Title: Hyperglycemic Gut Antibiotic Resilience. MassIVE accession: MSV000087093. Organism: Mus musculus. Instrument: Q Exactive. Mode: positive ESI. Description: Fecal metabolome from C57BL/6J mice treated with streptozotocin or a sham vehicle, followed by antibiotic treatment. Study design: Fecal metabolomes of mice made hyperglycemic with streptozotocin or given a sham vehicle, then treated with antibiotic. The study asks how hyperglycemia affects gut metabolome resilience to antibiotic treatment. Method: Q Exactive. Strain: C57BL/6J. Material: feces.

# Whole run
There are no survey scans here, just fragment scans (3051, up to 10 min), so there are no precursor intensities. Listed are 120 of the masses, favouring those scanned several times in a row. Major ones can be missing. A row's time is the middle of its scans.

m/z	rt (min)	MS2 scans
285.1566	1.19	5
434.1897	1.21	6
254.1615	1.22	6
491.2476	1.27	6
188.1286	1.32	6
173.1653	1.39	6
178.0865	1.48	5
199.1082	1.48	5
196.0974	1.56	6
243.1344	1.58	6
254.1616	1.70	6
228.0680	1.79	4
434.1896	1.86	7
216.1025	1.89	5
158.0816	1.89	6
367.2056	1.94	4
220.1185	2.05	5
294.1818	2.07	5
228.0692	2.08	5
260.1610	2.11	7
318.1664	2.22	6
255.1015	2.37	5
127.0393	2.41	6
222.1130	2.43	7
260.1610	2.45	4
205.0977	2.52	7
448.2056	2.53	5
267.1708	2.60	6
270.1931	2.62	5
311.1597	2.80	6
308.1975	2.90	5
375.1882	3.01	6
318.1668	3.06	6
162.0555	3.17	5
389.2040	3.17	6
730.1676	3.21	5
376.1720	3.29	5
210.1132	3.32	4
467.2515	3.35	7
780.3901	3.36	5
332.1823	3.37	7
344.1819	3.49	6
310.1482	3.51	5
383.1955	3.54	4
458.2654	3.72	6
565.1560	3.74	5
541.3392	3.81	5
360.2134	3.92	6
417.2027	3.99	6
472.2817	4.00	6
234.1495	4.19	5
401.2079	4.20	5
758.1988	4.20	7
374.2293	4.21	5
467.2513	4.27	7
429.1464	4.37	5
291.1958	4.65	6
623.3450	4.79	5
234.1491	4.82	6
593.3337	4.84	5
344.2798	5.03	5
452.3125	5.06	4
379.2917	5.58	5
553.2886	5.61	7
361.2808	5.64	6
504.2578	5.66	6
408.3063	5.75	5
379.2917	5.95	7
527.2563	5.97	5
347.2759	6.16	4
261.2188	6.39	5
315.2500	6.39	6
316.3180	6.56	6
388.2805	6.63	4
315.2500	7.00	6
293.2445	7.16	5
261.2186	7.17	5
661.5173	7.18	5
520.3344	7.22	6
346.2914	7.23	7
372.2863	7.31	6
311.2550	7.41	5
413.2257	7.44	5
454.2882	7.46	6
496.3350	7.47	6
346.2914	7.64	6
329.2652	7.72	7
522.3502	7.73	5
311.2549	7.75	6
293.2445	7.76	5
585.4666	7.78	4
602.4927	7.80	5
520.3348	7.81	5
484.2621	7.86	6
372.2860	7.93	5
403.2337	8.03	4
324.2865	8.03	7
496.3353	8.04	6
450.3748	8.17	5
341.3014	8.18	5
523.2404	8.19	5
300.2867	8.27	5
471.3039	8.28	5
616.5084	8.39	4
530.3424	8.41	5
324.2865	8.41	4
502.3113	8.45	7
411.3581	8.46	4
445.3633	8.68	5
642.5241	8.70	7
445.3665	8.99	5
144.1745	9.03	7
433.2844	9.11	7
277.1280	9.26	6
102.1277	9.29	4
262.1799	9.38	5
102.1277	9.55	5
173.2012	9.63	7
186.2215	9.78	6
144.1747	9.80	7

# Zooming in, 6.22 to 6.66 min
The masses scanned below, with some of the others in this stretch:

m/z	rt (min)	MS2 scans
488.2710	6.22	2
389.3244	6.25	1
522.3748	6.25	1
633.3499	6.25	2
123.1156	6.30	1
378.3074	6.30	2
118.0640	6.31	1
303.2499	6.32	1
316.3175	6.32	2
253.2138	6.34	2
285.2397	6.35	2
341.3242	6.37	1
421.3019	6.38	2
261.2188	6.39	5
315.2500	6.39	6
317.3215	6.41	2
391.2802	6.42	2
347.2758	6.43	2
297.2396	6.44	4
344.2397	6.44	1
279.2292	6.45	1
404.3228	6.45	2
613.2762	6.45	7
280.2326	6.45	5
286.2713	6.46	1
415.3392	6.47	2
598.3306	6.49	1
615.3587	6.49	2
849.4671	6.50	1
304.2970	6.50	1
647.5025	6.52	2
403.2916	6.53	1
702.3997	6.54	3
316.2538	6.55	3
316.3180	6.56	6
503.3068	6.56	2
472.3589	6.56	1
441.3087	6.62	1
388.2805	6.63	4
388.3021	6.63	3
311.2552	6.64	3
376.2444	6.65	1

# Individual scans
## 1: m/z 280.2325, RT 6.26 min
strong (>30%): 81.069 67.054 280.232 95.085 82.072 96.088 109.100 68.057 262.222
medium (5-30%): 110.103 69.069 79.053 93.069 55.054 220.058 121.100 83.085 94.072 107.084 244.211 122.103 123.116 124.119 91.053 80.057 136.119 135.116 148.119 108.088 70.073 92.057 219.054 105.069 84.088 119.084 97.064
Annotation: Precursor loses H2O to 262.222, 2 H2O to 244.211. Ion formula C18H31O2+; adduct and structure open. The selected precursor is its M+1 isotope peak.

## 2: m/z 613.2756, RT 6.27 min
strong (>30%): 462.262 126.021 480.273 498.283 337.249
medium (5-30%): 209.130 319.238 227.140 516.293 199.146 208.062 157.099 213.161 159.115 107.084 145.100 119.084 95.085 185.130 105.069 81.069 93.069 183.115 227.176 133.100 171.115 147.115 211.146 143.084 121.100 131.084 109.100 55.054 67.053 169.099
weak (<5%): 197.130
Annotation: [M+NH4]+ of C26H45NO10S2; a weak lead is 3-Sulfocholyltaurine, CC(CCC(=O)NCCS(=O)(=O)O)C1CCC2C3C(O)CC4CC(OS(=O)(=O)O)CCC4(C)C3CC(O)C12C or something close to it. Class: Steroids and steroid derivatives.
Candidates for C26H45NO10S2 [M+NH4]+, with the chance of each: 3-Sulfocholyltaurine, CC(CCC(=O)NCCS(=O)(=O)O)C1CCC2C3C(O)CC4CC(OS(=O)(=O)O)CCC4(C)C3CC(O)C12C (0.26); CC(CCC(=O)NCCS(=O)(=O)O)C1CCC2C3C(OS(=O)(=O)O)CC4CC(O)CCC4(C)C3CC(O)C12C (0.16); something else (0.58)

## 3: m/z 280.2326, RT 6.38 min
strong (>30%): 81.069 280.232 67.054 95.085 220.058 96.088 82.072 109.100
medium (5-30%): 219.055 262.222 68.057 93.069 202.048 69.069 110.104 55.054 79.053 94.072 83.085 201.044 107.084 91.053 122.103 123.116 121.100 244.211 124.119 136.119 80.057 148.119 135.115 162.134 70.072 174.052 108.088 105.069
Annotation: Precursor loses H2O to 262.222, 2 H2O to 244.211. Ion formula C18H31O2+; adduct and structure open. The selected precursor is its M+1 isotope peak.

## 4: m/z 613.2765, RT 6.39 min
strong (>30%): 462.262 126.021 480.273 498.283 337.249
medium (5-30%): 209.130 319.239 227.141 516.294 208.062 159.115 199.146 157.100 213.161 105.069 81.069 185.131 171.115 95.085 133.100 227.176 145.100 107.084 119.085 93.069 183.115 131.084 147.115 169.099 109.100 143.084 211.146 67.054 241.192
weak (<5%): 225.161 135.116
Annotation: [M+NH4]+ of C26H45NO10S2; a weak lead is 3-Sulfocholyltaurine, CC(CCC(=O)NCCS(=O)(=O)O)C1CCC2C3C(O)CC4CC(OS(=O)(=O)O)CCC4(C)C3CC(O)C12C or something close to it. Class: Steroids and steroid derivatives.
Candidates for C26H45NO10S2 [M+NH4]+, with the chance of each: 3-Sulfocholyltaurine, CC(CCC(=O)NCCS(=O)(=O)O)C1CCC2C3C(O)CC4CC(OS(=O)(=O)O)CCC4(C)C3CC(O)C12C (0.26); CC(CCC(=O)NCCS(=O)(=O)O)C1CCC2C3C(OS(=O)(=O)O)CC4CC(O)CCC4(C)C3CC(O)C12C (0.16); something else (0.58)

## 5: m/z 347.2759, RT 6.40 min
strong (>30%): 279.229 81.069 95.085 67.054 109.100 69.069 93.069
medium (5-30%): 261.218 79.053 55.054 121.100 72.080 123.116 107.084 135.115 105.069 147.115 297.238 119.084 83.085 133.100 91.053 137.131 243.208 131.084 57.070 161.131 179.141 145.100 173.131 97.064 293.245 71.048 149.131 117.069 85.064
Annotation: Ion C19H39O5+, likely [M+H]+ of C19H38O5; structure open. A better scan would help confirm this.
Candidates for C19H38O5 [M+H]+, with the chance of each: methyl (9S,12S,13S)-9,12,13-trihydroxyoctadecanoate, CCCCCC(O)C(O)CCC(O)CCCCCCCC(=O)OC (0.27); methyl 9,10,13-trihydroxyoctadecanoate, CCCCCC(O)CCC(O)C(O)CCCCCCCC(=O)OC (0.03); something else (0.70)

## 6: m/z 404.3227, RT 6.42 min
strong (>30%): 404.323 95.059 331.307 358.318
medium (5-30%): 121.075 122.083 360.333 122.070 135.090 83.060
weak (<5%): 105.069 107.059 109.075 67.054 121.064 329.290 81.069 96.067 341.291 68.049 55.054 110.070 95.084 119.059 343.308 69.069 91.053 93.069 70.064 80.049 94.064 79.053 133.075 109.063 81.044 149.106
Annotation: Precursor loses CO2 to 360.333, CH2O2 to 358.318. Ion formula probably C24H42N3O2+.

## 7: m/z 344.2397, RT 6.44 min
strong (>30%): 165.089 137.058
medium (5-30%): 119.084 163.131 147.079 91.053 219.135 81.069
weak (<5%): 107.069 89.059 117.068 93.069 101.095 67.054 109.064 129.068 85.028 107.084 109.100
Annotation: Small ions: 163.131 C8H19O3+. Formula candidates: C18H34NO5+, score 0.27.

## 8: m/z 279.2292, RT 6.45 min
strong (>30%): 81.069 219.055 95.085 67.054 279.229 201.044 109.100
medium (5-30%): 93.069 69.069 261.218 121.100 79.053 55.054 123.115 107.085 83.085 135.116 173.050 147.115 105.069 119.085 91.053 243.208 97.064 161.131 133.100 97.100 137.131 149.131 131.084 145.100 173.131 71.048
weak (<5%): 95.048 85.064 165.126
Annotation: Precursor loses H2O to 261.218. Ion formula probably C18H31O2+. A better scan would help confirm this.

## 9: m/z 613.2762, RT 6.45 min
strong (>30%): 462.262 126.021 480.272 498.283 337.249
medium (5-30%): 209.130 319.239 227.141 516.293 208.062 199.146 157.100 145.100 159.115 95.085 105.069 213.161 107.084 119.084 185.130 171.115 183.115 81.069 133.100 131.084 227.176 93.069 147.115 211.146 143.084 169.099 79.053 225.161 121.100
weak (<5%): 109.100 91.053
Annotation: [M+NH4]+ of C26H45NO10S2; a weak lead is 3-Sulfocholyltaurine, CC(CCC(=O)NCCS(=O)(=O)O)C1CCC2C3C(O)CC4CC(OS(=O)(=O)O)CCC4(C)C3CC(O)C12C or something close to it.
Candidates for C26H45NO10S2 [M+NH4]+, with the chance of each: 3-Sulfocholyltaurine, CC(CCC(=O)NCCS(=O)(=O)O)C1CCC2C3C(O)CC4CC(OS(=O)(=O)O)CCC4(C)C3CC(O)C12C (0.26); CC(CCC(=O)NCCS(=O)(=O)O)C1CCC2C3C(OS(=O)(=O)O)CC4CC(O)CCC4(C)C3CC(O)C12C (0.16); something else (0.58)

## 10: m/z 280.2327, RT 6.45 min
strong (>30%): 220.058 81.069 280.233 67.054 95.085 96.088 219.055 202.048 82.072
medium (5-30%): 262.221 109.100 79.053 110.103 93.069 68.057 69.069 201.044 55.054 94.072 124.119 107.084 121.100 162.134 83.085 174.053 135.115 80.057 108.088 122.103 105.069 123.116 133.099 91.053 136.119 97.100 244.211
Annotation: Precursor loses H2O to 262.221. Ion formula probably C18H31O2+. The selected precursor is its M+1 isotope peak.

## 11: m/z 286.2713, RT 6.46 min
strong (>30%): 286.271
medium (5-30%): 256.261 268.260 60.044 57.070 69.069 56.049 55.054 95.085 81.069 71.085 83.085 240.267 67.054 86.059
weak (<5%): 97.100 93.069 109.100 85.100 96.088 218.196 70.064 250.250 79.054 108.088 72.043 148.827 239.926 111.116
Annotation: Precursor loses H2O to 268.260, CH2O to 256.261, CH2O2 to 240.267. Ion formula probably C17H36NO2+. A better scan would help confirm this.

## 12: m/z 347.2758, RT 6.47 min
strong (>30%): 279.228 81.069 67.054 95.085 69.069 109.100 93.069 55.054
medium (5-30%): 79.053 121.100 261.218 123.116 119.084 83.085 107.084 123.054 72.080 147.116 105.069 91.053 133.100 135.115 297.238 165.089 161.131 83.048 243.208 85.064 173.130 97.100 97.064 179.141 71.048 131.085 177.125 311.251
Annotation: Ion C19H39O5+, likely [M+H]+ of C19H38O5; structure open. A better scan would help confirm this.

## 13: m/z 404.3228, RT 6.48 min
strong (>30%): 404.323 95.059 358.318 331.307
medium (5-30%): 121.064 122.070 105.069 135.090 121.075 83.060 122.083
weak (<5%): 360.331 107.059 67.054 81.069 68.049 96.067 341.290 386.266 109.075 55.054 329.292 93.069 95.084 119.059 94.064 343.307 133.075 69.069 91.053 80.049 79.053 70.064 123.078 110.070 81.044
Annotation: Precursor loses CH2O2 to 358.318. Ion formula probably C24H42N3O2+.

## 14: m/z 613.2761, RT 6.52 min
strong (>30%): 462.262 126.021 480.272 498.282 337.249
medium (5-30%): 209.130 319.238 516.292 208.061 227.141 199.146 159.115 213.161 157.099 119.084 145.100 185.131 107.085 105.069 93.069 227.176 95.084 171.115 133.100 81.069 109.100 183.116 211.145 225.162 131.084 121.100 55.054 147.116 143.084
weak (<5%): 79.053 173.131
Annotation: [M+NH4]+ of C26H45NO10S2; a weak lead is 3-Sulfocholyltaurine, CC(CCC(=O)NCCS(=O)(=O)O)C1CCC2C3C(O)CC4CC(OS(=O)(=O)O)CCC4(C)C3CC(O)C12C or something close to it.
Candidates for C26H45NO10S2 [M+NH4]+, with the chance of each: 3-Sulfocholyltaurine, CC(CCC(=O)NCCS(=O)(=O)O)C1CCC2C3C(O)CC4CC(OS(=O)(=O)O)CCC4(C)C3CC(O)C12C (0.26); CC(CCC(=O)NCCS(=O)(=O)O)C1CCC2C3C(OS(=O)(=O)O)CC4CC(O)CCC4(C)C3CC(O)C12C (0.16); something else (0.58)

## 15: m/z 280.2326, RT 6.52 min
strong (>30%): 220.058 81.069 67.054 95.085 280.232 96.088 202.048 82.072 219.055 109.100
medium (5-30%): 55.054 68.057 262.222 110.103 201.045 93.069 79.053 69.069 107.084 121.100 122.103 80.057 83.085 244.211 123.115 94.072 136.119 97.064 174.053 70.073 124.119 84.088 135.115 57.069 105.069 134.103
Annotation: Precursor loses H2O to 262.222, 2 H2O to 244.211. Small ions: 83.085 C6H11+, 69.069 C5H9+, 57.069 C4H9+, 55.054 C4H7+.

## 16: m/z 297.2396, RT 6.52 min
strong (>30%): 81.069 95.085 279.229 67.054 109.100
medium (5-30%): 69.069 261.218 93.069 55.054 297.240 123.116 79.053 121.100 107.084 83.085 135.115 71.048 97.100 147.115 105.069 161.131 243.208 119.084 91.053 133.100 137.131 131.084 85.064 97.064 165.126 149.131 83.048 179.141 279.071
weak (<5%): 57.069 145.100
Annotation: Precursor loses H2O to 279.229, 2 H2O to 261.218, 3 H2O to 243.208. Ion formula probably C18H33O3+. A better scan would help confirm this.

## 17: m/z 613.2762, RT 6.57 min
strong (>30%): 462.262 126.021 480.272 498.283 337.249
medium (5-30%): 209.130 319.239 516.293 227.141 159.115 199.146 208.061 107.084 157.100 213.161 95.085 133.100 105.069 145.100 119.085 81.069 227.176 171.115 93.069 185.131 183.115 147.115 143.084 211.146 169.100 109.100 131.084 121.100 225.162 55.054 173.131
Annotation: [M+NH4]+ of C26H45NO10S2; a weak lead is 3-Sulfocholyltaurine, CC(CCC(=O)NCCS(=O)(=O)O)C1CCC2C3C(O)CC4CC(OS(=O)(=O)O)CCC4(C)C3CC(O)C12C or something close to it.
Candidates for C26H45NO10S2 [M+NH4]+, with the chance of each: 3-Sulfocholyltaurine, CC(CCC(=O)NCCS(=O)(=O)O)C1CCC2C3C(O)CC4CC(OS(=O)(=O)O)CCC4(C)C3CC(O)C12C (0.26); CC(CCC(=O)NCCS(=O)(=O)O)C1CCC2C3C(OS(=O)(=O)O)CC4CC(O)CCC4(C)C3CC(O)C12C (0.16); something else (0.58)

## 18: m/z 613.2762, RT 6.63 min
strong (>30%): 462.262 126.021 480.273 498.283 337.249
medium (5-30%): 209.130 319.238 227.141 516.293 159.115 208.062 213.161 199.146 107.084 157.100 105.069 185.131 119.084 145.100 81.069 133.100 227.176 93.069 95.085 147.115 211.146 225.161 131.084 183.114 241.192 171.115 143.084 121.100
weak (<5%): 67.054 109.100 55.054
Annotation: [M+NH4]+ of C26H45NO10S2; a weak lead is 3-Sulfocholyltaurine, CC(CCC(=O)NCCS(=O)(=O)O)C1CCC2C3C(O)CC4CC(OS(=O)(=O)O)CCC4(C)C3CC(O)C12C or something close to it. Class: Steroids and steroid derivatives.
Candidates for C26H45NO10S2 [M+NH4]+, with the chance of each: 3-Sulfocholyltaurine, CC(CCC(=O)NCCS(=O)(=O)O)C1CCC2C3C(O)CC4CC(OS(=O)(=O)O)CCC4(C)C3CC(O)C12C (0.26); CC(CCC(=O)NCCS(=O)(=O)O)C1CCC2C3C(OS(=O)(=O)O)CC4CC(O)CCC4(C)C3CC(O)C12C (0.16); something else (0.58)

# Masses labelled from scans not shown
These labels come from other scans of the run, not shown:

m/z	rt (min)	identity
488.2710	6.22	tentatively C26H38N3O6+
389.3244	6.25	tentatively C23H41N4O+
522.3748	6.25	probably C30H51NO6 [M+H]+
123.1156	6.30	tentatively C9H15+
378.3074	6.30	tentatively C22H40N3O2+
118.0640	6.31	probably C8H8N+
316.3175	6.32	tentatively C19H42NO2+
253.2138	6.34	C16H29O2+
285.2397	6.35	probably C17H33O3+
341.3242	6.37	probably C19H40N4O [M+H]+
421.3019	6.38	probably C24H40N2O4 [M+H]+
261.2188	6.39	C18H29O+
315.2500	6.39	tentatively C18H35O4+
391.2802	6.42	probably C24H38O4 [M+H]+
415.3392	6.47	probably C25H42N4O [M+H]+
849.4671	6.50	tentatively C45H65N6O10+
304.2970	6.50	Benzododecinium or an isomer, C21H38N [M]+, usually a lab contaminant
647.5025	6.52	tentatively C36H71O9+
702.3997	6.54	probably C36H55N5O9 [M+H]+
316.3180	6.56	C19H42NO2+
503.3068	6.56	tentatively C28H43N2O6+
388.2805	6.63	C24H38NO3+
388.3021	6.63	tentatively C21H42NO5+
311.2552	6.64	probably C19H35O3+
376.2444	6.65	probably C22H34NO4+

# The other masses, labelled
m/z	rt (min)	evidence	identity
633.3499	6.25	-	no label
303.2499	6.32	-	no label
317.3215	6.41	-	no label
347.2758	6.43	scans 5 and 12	probably C19H38O5 [M+H]+
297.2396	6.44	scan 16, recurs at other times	tentatively C18H33O3+ (perhaps background, or a peak's tail)
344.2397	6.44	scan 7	no label
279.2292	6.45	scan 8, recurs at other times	tentatively C18H31O2+ (perhaps background, or a peak's tail)
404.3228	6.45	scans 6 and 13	tentatively C24H42N3O2+
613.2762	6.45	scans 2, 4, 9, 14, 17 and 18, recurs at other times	tentatively 3-Sulfocholyltaurine or an isomer, C26H45NO10S2 [M+NH4]+ (perhaps background, or a peak's tail)
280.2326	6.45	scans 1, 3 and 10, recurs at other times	perhaps an isotope peak of C18H31O2+ (perhaps background, or a peak's tail)
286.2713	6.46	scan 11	tentatively C17H36NO2+
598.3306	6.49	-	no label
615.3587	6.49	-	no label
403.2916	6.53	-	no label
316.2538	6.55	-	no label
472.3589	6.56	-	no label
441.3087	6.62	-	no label